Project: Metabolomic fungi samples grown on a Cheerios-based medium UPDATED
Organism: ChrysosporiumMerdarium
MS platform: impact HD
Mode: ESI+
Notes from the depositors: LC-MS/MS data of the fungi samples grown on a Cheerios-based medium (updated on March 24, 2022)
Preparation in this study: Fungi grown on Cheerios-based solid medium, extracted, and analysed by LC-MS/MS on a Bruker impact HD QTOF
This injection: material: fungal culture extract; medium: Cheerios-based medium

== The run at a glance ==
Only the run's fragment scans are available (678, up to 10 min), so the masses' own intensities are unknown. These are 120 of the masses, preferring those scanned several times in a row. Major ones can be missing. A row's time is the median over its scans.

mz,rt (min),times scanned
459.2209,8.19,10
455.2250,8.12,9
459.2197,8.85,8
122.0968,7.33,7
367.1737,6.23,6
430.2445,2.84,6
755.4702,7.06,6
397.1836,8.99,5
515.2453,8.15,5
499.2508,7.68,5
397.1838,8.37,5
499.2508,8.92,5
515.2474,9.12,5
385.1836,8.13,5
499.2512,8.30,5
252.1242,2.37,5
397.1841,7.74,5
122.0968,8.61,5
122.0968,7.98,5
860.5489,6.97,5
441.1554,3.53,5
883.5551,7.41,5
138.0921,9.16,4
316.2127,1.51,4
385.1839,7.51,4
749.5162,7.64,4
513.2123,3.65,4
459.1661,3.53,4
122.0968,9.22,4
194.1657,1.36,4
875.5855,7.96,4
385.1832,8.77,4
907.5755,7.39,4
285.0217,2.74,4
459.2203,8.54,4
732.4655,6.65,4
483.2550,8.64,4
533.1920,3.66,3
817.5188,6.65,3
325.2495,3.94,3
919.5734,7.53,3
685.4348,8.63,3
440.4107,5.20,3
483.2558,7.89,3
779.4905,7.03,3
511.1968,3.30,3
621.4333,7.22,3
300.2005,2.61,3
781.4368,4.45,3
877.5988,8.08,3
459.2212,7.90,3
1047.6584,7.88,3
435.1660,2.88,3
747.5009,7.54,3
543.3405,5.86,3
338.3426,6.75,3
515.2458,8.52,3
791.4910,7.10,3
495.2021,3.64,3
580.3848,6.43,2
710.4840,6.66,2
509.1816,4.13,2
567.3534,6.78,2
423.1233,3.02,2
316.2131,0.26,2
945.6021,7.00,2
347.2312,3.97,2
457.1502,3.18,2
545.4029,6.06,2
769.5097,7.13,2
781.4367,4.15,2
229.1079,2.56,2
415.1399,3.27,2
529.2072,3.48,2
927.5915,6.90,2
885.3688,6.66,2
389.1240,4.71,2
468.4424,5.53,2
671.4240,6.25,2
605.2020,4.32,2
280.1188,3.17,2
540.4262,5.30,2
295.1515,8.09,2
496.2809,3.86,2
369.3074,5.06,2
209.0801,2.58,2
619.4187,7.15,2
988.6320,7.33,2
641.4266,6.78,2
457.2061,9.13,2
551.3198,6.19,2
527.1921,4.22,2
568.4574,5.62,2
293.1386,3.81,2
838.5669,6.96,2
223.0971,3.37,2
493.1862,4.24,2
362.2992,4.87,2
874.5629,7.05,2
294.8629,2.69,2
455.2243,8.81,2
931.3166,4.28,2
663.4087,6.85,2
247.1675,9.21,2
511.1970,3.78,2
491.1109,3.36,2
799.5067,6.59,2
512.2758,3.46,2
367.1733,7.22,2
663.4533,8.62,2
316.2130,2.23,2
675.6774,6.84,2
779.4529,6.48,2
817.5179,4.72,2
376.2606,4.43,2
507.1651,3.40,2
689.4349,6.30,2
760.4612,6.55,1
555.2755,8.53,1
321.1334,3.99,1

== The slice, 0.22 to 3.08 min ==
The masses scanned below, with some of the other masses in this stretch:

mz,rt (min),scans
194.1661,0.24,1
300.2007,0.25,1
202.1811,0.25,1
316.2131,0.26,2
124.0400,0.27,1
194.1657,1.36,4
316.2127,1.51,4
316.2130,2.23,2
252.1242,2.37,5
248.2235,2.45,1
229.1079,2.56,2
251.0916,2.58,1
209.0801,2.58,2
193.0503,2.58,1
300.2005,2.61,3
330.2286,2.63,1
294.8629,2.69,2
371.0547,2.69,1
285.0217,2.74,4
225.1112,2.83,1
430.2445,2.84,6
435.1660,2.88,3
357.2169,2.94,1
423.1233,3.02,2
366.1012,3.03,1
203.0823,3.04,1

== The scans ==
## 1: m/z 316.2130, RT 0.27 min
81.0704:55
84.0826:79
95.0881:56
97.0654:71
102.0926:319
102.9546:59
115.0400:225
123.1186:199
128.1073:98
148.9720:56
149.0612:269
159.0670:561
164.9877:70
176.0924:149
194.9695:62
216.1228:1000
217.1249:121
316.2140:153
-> [M+H]+ of C16H29NO5; a weak lead is COC(=O)CCC(=O)OCCN1C(C)(C)CC(O)CC1(C)C or something close to it. Estimated probability 0.52.
Chance of each structure for C16H29NO5 [M+H]+:
COC(=O)CCC(=O)OCCN1C(C)(C)CC(O)CC1(C)C, p=0.40
C=C(CC(=O)OC)OOCCN1C(C)(C)CC(O)CC1(C)C, p=0.03
not listed, p=0.57
Fragment ions:
316.2140: C16H30NO5+ precursor
216.1228: C10H18NO4+
176.0924: C7H14NO4+
149.0612: C9H9O2+
128.1073: C7H14NO+
115.0400: C5H7O3+
102.0926: C5H12NO+
97.0654: C6H9O+
81.0704: C6H9+

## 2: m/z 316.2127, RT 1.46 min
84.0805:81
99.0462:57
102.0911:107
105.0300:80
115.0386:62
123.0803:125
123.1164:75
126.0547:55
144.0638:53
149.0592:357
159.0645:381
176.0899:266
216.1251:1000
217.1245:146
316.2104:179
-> [M+H]+ of C16H29NO5; a weak lead is COC(=O)CCC(=O)OCCN1C(C)(C)CC(O)CC1(C)C or something close to it. Estimated probability 0.52.
Chance of each structure for C16H29NO5 [M+H]+:
COC(=O)CCC(=O)OCCN1C(C)(C)CC(O)CC1(C)C, p=0.41
C=C(CC(=O)OC)OOCCN1C(C)(C)CC(O)CC1(C)C, p=0.07
COC(=O)CCC(=O)OCCN1C(C)(C)CCC(O)C1(C)C, p=0.05
not listed, p=0.47
Fragment ions:
316.2104: C16H30NO5+ precursor
216.1251: C10H18NO4+
149.0592: C9H9O2+
126.0547: C6H8NO2+
123.1164: C9H15+
123.0803: C8H11O+
115.0386: C5H7O3+
102.0911: C5H12NO+
84.0805: C5H10N+

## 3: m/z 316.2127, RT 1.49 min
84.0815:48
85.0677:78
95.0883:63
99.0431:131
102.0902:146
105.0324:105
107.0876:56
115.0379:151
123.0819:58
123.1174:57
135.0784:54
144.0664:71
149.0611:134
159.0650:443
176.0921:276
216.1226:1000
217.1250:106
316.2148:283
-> Tentatively COC(=O)CCC(=O)OCCN1C(C)(C)CC(O)CC1(C)C (C16H29NO5, [M+H]+). Estimated probability 0.50.
Chance of each structure for C16H29NO5 [M+H]+:
COC(=O)CCC(=O)OCCN1C(C)(C)CC(O)CC1(C)C, p=0.50
C=C(CC(=O)OC)OOCCN1C(C)(C)CC(O)CC1(C)C, p=0.06
COC(=O)CCC(=O)OCCN1C(C)(C)CCC(O)C1(C)C, p=0.03
not listed, p=0.41
Fragment ions:
316.2148: C16H30NO5+ precursor
216.1226: C10H18NO4+
176.0921: C7H14NO4+
159.0650: C7H11O4+
149.0611: C9H9O2+
144.0664: C6H10NO3+
123.1174: C9H15+
84.0815: C5H10N+

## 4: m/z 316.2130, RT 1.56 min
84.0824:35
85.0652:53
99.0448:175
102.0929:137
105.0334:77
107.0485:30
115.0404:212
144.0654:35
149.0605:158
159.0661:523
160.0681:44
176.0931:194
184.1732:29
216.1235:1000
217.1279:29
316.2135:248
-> Tentatively COC(=O)CCC(=O)OCCN1C(C)(C)CC(O)CC1(C)C (C16H29NO5, [M+H]+). Estimated probability 0.51.
Chance of each structure for C16H29NO5 [M+H]+:
COC(=O)CCC(=O)OCCN1C(C)(C)CC(O)CC1(C)C, p=0.51
C=C(CC(=O)OC)OOCCN1C(C)(C)CC(O)CC1(C)C, p=0.06
COC(=O)CCC(=O)OCCN1C(C)(C)CCC(O)C1(C)C, p=0.03
not listed, p=0.40
Fragment ions:
316.2135: C16H30NO5+ precursor
216.1235: C10H18NO4+
176.0931: C7H14NO4+
159.0661: C7H11O4+
149.0605: C9H9O2+
115.0404: C5H7O3+
105.0334: C7H5O+
99.0448: C5H7O2+
85.0652: C5H9O+

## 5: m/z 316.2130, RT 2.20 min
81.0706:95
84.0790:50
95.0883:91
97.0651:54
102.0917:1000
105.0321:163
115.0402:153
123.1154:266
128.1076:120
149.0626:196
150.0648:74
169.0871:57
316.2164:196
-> Likely formula C16H29NO5 ([M+H]+, ion C16H30NO5+). Estimated probability 0.89.
Chance of each structure for C16H29NO5 [M+H]+:
COC(=O)CCC(=O)OCCN1C(C)(C)CC(O)CC1(C)C, p=0.21
COC(=O)CCC(=O)OC1CC(C)(C)N(CCO)C(C)(C)C1 (in silico), p=0.06
not listed, p=0.73
Fragment ions:
316.2164: C16H30NO5+ precursor
169.0871: C9H13O3+
128.1076: C7H14NO+
115.0402: C5H7O3+
102.0917: C5H12NO+
97.0651: C6H9O+
81.0706: C6H9+

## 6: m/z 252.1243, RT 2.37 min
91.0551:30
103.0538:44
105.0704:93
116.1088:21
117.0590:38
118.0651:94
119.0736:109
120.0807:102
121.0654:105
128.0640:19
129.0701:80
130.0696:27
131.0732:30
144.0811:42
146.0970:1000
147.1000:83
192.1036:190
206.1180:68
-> Likely formula C13H17NO4 ([M+H]+, ion C13H18NO4+). Estimated probability 1.00.
Chance of each structure for C13H17NO4 [M+H]+:
1-methyl hydrogen 3-phenyl-2(s),2'(s)-iminodipropionate, COC(=O)C(Cc1ccccc1)NC(C)C(=O)O, p=0.24
not listed, p=0.76
Fragment ions:
206.1180: C12H16NO2+
192.1036: C11H14NO2+
146.0970: C10H12N+
144.0811: C10H10N+
129.0701: C10H9+
121.0654: C8H9O+
120.0807: C8H10N+
119.0736: C8H9N+•
118.0651: C8H8N+
105.0704: C8H9+
103.0538: C8H7+

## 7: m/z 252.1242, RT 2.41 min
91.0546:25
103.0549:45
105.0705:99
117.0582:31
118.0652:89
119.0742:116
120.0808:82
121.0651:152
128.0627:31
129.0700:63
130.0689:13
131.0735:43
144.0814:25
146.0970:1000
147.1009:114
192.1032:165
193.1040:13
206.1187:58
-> Likely formula C13H17NO4 ([M+H]+, ion C13H18NO4+). Estimated probability 1.00.
Chance of each structure for C13H17NO4 [M+H]+:
1-methyl hydrogen 3-phenyl-2(s),2'(s)-iminodipropionate, COC(=O)C(Cc1ccccc1)NC(C)C(=O)O, p=0.24
not listed, p=0.76
Fragment ions:
206.1187: C12H16NO2+
192.1032: C11H14NO2+
146.0970: C10H12N+
129.0700: C10H9+
121.0651: C8H9O+
120.0808: C8H10N+
119.0742: C8H9N+•
118.0652: C8H8N+
105.0705: C8H9+
103.0549: C8H7+

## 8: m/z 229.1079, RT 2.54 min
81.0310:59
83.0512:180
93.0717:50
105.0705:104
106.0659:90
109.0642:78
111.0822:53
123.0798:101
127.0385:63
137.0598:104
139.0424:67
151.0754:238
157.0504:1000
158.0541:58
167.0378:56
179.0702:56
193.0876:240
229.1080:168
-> Likely formula C11H16O5 ([M+H]+, ion C11H17O5+). Estimated probability 0.93.
Fragment ions:
229.1080: C11H17O5+ precursor
193.0876: C11H13O3+
179.0702: C10H11O3+
157.0504: C7H9O4+
151.0754: C9H11O2+
127.0385: C6H7O3+
123.0798: C8H11O+
109.0642: C7H9O+
105.0705: C8H9+

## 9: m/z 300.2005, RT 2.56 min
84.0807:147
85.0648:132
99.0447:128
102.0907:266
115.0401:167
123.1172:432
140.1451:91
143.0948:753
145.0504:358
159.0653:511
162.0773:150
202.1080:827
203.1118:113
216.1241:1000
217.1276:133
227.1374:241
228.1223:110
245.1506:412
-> Best ion formula, uncertain: C12H30NO7+. This spectrum alone may not be enough to confirm it. Estimated probability 0.65.
Fragment ions:
216.1241: C10H18NO4+
202.1080: C9H16NO4+
162.0773: C6H12NO4+
159.0653: C7H11O4+
145.0504: C6H9O4+
123.1172: C9H15+
115.0401: C5H7O3+
99.0447: C5H7O2+
85.0648: C5H9O+

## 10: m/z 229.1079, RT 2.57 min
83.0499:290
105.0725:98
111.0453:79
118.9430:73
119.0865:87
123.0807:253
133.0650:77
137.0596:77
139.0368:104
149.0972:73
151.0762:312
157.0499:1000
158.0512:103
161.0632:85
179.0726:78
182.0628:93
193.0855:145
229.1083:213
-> Likely formula C11H16O5 ([M+H]+, ion C11H17O5+). Estimated probability 0.96.
Chance of each structure for C11H16O5 [M+H]+:
CCC(C)(O)c1oc(=O)cc(OC)c1CO (in silico), p=0.15
not listed, p=0.85
Fragment ions:
229.1083: C11H17O5+ precursor
193.0855: C11H13O3+
157.0499: C7H9O4+
151.0762: C9H11O2+
149.0972: C10H13O+
133.0650: C9H9O+
123.0807: C8H11O+
119.0865: C9H11+
111.0453: C6H7O2+
83.0499: C5H7O+

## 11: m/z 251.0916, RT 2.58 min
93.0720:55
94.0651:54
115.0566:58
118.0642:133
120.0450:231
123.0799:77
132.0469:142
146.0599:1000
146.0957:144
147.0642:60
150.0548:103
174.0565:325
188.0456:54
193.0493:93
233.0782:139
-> Comes out with scan 8, and together they fit one molecule, C11H16O5, as [M+H]+ there and [M+Na]+ here. Without that clue: Best ion formula, uncertain: C13H15O5+. A better scan would help confirm this. Some main peaks are unassigned, so the spectrum may be mixed.

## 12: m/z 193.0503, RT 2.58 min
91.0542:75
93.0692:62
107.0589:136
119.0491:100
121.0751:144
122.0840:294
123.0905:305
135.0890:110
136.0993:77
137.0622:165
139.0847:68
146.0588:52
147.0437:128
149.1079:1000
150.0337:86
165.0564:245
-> Likely formula C10H8O4 ([M+H]+, ion C10H9O4+). Some main peaks are unassigned, so the spectrum may be mixed.

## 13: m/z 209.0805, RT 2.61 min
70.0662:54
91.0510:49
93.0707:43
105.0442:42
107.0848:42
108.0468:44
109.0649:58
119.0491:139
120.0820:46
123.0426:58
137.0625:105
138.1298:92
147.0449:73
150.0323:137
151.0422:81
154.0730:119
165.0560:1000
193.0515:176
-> Candidate ion formulas, none certain: C11H13O4+ 0.81. Assuming C11H13O4+: assigned product ions: 193.0515 C10H9O4+, 165.0560 C9H9O3+, 147.0449 C9H7O2+, 119.0491 C8H7O+, 109.0649 C7H9O+, 107.0848 C8H11+, 93.0707 C7H9+.

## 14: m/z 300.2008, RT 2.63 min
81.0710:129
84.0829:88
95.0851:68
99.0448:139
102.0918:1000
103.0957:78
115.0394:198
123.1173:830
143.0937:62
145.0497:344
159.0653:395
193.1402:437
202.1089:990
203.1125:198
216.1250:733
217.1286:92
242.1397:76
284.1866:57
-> Probably not a sample metabolite as such: magnesium adduct ion, MgC12H31NO4Na+. Estimated probability 0.56.

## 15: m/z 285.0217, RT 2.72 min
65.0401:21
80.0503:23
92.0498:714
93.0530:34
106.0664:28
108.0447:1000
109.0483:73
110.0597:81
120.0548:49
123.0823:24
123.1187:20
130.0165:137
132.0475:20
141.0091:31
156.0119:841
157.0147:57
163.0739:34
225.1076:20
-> [M+H]+, C10H9ClN4O2S, c1cc(N)ccc1S(=O)(=O)Nc1ccc(Cl)nn1, Sulfachloropyridazine [level 2].
Fragment ions:
156.0119: C6H6NO2S+ (*S(=O)(=O)c1ccc(N)cc1)
130.0165: C4H5ClN3+ (*Nc1ccc(Cl)nn1)
110.0597: C6H8NO+
108.0447: C6H6NO+
92.0498: C6H6N+ (*c1ccc(N)cc1)
80.0503: C5H6N+

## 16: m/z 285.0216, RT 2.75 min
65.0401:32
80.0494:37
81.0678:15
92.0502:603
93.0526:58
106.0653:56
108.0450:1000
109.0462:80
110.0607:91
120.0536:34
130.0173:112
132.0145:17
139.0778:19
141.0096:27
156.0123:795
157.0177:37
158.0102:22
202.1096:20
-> Level 2: Sulfachloropyridazine | C10H9ClN4O2S | [M+H]+ | O=S(=O)(Nc1ccc(Cl)nn1)c1ccc(N)cc1.
Fragment ions:
156.0123: C6H6NO2S+ (*S(=O)(=O)c1ccc(N)cc1)
130.0173: C4H5ClN3+ (*Nc1ccc(Cl)nn1)
110.0607: C6H8NO+
108.0450: C6H6NO+
92.0502: C6H6N+ (*c1ccc(N)cc1)
80.0494: C5H6N+

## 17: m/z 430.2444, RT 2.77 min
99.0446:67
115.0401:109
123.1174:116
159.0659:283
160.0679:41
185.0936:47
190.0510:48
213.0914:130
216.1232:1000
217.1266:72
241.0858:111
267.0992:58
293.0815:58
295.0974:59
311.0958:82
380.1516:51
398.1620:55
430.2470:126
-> [M+H]+ of C21H35NO8, probably COC(=O)CCC(=O)OCCN1C(C)(C)CC(OC(=O)CCC(=O)OC)CC1(C)C. Estimated probability 0.73.
Chance of each structure for C21H35NO8 [M+H]+:
COC(=O)CCC(=O)OCCN1C(C)(C)CC(OC(=O)CCC(=O)OC)CC1(C)C, p=0.73
not listed, p=0.27
Fragment ions:
430.2470: C21H36NO8+ precursor
216.1232: C10H18NO4+
213.0914: C14H13O2+
190.0510: C10H8NO3+
159.0659: C7H11O4+ (*CCOC(=O)CCC(=O)OC)
123.1174: C9H15+
115.0401: C5H7O3+ (*C(=O)CCC(=O)OC)
99.0446: C5H7O2+

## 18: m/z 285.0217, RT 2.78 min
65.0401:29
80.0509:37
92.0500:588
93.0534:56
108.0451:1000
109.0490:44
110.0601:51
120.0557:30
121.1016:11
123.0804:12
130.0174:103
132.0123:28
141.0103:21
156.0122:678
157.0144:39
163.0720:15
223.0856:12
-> Neutral formula C10H9ClN4O2S ([M+H]+); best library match Sulfachloropyridazine, SMILES Nc1ccc(S(=O)(=O)Nc2ccc(Cl)nn2)cc1.
Fragment ions:
156.0122: C6H6NO2S+ (*S(=O)(=O)c1ccc(N)cc1)
130.0174: C4H5ClN3+ (*Nc1ccc(Cl)nn1)
120.0557: C6H6N3+
110.0601: C6H8NO+
108.0451: C6H6NO+
92.0500: C6H6N+ (*c1ccc(N)cc1)

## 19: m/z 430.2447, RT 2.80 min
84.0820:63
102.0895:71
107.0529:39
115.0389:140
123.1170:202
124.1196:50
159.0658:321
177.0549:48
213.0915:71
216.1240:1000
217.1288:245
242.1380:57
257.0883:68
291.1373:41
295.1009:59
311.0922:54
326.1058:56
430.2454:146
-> [M+H]+ of C21H35NO8, probably COC(=O)CCC(=O)OCCN1C(C)(C)CC(OC(=O)CCC(=O)OC)CC1(C)C. Estimated probability 0.75.
Chance of each structure for C21H35NO8 [M+H]+:
COC(=O)CCC(=O)OCCN1C(C)(C)CC(OC(=O)CCC(=O)OC)CC1(C)C, p=0.75
not listed, p=0.25
Fragment ions:
430.2454: C21H36NO8+ precursor
242.1380: C12H20NO4+
216.1240: C10H18NO4+
213.0915: C14H13O2+
177.0549: C10H9O3+
159.0658: C7H11O4+ (*CCOC(=O)CCC(=O)OC)
123.1170: C9H15+
115.0389: C5H7O3+ (*C(=O)CCC(=O)OC)
84.0820: C5H10N+ tetrahydropyridinium (piperidine type)

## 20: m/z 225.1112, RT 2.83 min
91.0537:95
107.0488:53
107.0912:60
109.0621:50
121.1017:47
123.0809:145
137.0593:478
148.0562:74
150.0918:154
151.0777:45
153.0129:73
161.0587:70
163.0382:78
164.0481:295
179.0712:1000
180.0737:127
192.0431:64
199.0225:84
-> Best ion formula, uncertain: C12H17O4+. A better scan would help confirm this. Estimated probability 0.76.
Fragment ions:
179.0712: C10H11O3+
164.0481: C9H8O3+•
123.0809: C8H11O+
121.1017: C9H13+
107.0488: C7H7O+
91.0537: C7H7+

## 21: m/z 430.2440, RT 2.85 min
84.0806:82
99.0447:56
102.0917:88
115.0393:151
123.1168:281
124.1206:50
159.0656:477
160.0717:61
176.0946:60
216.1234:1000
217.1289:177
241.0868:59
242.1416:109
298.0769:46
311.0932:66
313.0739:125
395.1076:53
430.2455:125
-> [M+H]+ of C21H35NO8, probably COC(=O)CCC(=O)OCCN1C(C)(C)CC(OC(=O)CCC(=O)OC)CC1(C)C. Estimated probability 0.76.
Chance of each structure for C21H35NO8 [M+H]+:
COC(=O)CCC(=O)OCCN1C(C)(C)CC(OC(=O)CCC(=O)OC)CC1(C)C, p=0.76
not listed, p=0.24
Fragment ions:
430.2455: C21H36NO8+ precursor
216.1234: C10H18NO4+
159.0656: C7H11O4+ (*CCOC(=O)CCC(=O)OC)
123.1168: C9H15+
115.0393: C5H7O3+ (*C(=O)CCC(=O)OC)
102.0917: C5H12NO+
99.0447: C5H7O2+
84.0806: C5H10N+ tetrahydropyridinium (piperidine type)

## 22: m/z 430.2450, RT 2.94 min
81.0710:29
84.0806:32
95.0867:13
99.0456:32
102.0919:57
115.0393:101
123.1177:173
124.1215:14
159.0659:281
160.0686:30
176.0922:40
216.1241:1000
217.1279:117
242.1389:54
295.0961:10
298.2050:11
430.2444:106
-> [M+H]+ of C21H35NO8, probably COC(=O)CCC(=O)OCCN1C(C)(C)CC(OC(=O)CCC(=O)OC)CC1(C)C. Estimated probability 0.78.
Chance of each structure for C21H35NO8 [M+H]+:
COC(=O)CCC(=O)OCCN1C(C)(C)CC(OC(=O)CCC(=O)OC)CC1(C)C, p=0.78
not listed, p=0.22
Fragment ions:
430.2444: C21H36NO8+ precursor
242.1389: C12H20NO4+
216.1241: C10H18NO4+
176.0922: C7H14NO4+
159.0659: C7H11O4+ (*CCOC(=O)CCC(=O)OC)
123.1177: C9H15+
115.0393: C5H7O3+ (*C(=O)CCC(=O)OC)
102.0919: C5H12NO+

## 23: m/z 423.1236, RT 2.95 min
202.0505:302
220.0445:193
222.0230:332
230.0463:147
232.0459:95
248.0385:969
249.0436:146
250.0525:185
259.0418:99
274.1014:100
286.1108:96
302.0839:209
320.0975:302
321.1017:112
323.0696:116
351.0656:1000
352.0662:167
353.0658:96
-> Precursor loses C8H13NO5 to 220.0445. Candidate ion formulas, none certain: C19H23N2O7S+ 0.13.

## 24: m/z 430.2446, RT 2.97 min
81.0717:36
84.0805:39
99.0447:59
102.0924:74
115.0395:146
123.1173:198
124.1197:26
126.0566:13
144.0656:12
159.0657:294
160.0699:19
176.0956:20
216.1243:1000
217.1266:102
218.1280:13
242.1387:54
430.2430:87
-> [M+H]+ of C21H35NO8, probably COC(=O)CCC(=O)OCCN1C(C)(C)CC(OC(=O)CCC(=O)OC)CC1(C)C. Estimated probability 0.78.
Chance of each structure for C21H35NO8 [M+H]+:
COC(=O)CCC(=O)OCCN1C(C)(C)CC(OC(=O)CCC(=O)OC)CC1(C)C, p=0.78
not listed, p=0.22
Fragment ions:
430.2430: C21H36NO8+ precursor
242.1387: C12H20NO4+
216.1243: C10H18NO4+
159.0657: C7H11O4+ (*CCOC(=O)CCC(=O)OC)
123.1173: C9H15+
115.0395: C5H7O3+ (*C(=O)CCC(=O)OC)
102.0924: C5H12NO+
99.0447: C5H7O2+

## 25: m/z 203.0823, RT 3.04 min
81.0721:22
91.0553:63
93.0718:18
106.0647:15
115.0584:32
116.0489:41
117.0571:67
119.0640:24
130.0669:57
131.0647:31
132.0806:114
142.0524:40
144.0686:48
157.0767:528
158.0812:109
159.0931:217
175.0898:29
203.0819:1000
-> Likely formula C11H10N2O2 ([M+H]+, ion C11H11N2O2+). Estimated probability 0.97.
Chance of each structure for C11H10N2O2 [M+H]+:
2,3-dimethylquinoxaline-6-carboxylic acid, Cc1nc2ccc(C(=O)O)cc2nc1C, p=0.38
not listed, p=0.62
Fragment ions:
203.0819: C11H11N2O2+ precursor
159.0931: C10H11N2+
157.0767: C10H9N2+
132.0806: C9H10N+
117.0571: C8H7N+•
116.0489: C8H6N+
91.0553: C7H7+

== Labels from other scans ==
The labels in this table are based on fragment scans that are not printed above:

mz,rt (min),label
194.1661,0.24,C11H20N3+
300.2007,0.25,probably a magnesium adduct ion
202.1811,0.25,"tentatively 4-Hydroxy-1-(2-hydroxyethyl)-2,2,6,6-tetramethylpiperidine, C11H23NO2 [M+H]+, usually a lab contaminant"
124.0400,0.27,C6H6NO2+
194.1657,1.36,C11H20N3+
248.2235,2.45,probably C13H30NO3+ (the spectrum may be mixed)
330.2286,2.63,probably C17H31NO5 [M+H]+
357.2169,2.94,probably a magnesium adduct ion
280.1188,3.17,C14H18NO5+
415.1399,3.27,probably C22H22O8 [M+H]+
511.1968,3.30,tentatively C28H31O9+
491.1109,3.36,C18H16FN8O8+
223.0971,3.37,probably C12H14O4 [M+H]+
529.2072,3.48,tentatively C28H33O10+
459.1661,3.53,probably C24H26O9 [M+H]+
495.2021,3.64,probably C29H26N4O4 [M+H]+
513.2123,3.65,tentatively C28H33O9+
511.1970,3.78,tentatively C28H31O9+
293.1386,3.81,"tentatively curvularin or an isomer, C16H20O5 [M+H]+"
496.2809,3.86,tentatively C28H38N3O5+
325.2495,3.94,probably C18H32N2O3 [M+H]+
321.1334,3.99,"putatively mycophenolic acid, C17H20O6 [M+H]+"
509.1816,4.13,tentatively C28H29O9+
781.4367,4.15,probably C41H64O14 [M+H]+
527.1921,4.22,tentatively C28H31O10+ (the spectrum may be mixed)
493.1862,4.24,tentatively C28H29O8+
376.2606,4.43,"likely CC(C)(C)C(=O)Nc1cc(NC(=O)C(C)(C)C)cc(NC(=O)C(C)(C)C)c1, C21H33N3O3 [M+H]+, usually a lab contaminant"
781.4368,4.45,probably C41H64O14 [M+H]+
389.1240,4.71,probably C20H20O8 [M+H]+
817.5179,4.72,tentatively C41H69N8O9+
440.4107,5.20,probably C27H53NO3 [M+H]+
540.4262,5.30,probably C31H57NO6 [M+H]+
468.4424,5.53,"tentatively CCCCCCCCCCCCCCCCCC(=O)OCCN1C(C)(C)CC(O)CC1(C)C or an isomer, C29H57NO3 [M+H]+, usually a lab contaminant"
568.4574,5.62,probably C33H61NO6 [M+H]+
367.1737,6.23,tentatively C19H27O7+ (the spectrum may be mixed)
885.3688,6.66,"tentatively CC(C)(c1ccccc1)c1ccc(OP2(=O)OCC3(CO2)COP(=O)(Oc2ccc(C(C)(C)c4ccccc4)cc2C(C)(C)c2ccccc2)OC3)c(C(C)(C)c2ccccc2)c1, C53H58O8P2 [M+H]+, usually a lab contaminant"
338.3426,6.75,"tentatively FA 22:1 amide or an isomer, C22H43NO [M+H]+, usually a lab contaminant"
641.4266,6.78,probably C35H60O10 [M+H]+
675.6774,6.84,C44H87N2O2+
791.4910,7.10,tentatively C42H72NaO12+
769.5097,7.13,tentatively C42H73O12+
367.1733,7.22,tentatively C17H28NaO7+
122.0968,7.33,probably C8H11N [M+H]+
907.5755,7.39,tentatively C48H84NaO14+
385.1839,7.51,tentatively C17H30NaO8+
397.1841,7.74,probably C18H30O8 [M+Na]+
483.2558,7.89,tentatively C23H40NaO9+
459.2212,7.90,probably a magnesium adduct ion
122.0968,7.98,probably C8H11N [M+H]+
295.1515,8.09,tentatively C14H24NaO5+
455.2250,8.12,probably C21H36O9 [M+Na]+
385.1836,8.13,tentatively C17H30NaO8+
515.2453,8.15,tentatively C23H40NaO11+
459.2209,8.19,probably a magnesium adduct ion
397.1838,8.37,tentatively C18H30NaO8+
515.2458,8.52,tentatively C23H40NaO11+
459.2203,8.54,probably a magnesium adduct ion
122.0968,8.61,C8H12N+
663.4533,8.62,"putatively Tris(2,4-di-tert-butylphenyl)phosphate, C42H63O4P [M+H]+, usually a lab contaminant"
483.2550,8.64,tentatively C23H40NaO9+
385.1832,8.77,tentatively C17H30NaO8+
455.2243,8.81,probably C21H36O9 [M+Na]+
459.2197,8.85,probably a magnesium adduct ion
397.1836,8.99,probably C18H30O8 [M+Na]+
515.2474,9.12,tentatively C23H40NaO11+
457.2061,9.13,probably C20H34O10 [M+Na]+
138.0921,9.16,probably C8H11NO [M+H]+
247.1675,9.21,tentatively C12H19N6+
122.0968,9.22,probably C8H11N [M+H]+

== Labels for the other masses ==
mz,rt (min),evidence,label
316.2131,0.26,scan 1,"tentatively COC(=O)CCC(=O)OCCN1C(C)(C)CC(O)CC1(C)C or an isomer, C16H29NO5 [M+H]+, usually a lab contaminant"
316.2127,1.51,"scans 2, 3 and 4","tentatively COC(=O)CCC(=O)OCCN1C(C)(C)CC(O)CC1(C)C or an isomer, C16H29NO5 [M+H]+, usually a lab contaminant"
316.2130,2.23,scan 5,probably C16H29NO5 [M+H]+
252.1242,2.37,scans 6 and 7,probably C13H17NO4 [M+H]+
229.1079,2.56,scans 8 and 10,probably C11H16O5 [M+H]+
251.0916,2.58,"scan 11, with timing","tentatively C13H15O5+ (the spectrum may be mixed), though it may just be [M+Na]+ of the molecule that gives 229.1079 (C11H16O5)"
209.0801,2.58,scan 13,unlabelled
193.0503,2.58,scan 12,probably C10H8O4 [M+H]+ (the spectrum may be mixed)
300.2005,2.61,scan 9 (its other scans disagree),tentatively C12H30NO7+
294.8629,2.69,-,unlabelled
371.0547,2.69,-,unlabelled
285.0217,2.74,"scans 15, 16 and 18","putatively Sulfachloropyridazine, C10H9ClN4O2S [M+H]+, often an added standard"
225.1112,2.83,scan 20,tentatively C12H17O4+
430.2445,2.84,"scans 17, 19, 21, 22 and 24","likely COC(=O)CCC(=O)OCCN1C(C)(C)CC(OC(=O)CCC(=O)OC)CC1(C)C, C21H35NO8 [M+H]+, usually a lab contaminant"
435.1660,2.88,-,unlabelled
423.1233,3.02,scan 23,unlabelled
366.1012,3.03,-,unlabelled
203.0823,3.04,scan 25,probably C11H10N2O2 [M+H]+
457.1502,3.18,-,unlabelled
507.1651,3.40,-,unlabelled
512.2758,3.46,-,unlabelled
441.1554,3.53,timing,probably [M+H-H2O]+ of the molecule that gives 459.1661 (C24H26O9)
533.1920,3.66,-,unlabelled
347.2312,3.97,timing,probably [M+Na]+ of the molecule that gives 325.2495 (C18H32N2O3)
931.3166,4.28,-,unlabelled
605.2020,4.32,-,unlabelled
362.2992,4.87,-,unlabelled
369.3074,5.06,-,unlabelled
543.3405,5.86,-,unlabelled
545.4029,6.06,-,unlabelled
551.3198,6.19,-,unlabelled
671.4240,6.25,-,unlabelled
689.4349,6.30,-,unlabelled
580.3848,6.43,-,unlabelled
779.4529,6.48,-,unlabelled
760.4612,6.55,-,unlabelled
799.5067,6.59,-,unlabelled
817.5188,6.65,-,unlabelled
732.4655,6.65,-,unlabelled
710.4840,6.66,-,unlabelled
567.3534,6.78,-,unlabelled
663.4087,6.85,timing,probably [M+Na]+ of the molecule that gives 641.4266 (C35H60O10)
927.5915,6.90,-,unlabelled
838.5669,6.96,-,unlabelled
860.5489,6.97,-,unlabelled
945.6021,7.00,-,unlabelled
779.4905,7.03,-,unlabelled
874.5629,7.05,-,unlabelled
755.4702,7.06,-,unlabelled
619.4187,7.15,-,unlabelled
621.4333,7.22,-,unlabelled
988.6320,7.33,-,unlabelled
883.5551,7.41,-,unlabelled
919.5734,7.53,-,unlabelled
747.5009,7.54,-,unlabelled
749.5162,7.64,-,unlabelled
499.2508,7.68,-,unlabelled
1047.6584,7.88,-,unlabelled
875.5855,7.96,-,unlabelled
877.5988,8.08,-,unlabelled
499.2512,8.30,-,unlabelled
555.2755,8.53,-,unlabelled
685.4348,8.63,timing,"probably [M+Na]+ of the molecule that gives 663.4533 (putatively Tris(2,4-di-tert-butylphenyl)phosphate), usually a lab contaminant"
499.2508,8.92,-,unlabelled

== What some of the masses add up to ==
- At 3.53 min, 2 masses probably come from one molecule, C24H26O9: 459.1661 [M+H]+ and 441.1554 [M+H-H2O]+.
- At 3.94 min, 2 masses probably come from one molecule, C18H32N2O3: 325.2495 [M+H]+ and 347.2312 [M+Na]+.
- At 6.78 min, 2 masses probably come from one molecule, C35H60O10: 641.4266 [M+H]+ and 663.4087 [M+Na]+.
- At 8.62 min, 2 masses probably come from one molecule, putatively Tris(2,4-di-tert-butylphenyl)phosphate (C42H63O4P), usually a lab contaminant: 663.4533 [M+H]+ and 685.4348 [M+Na]+.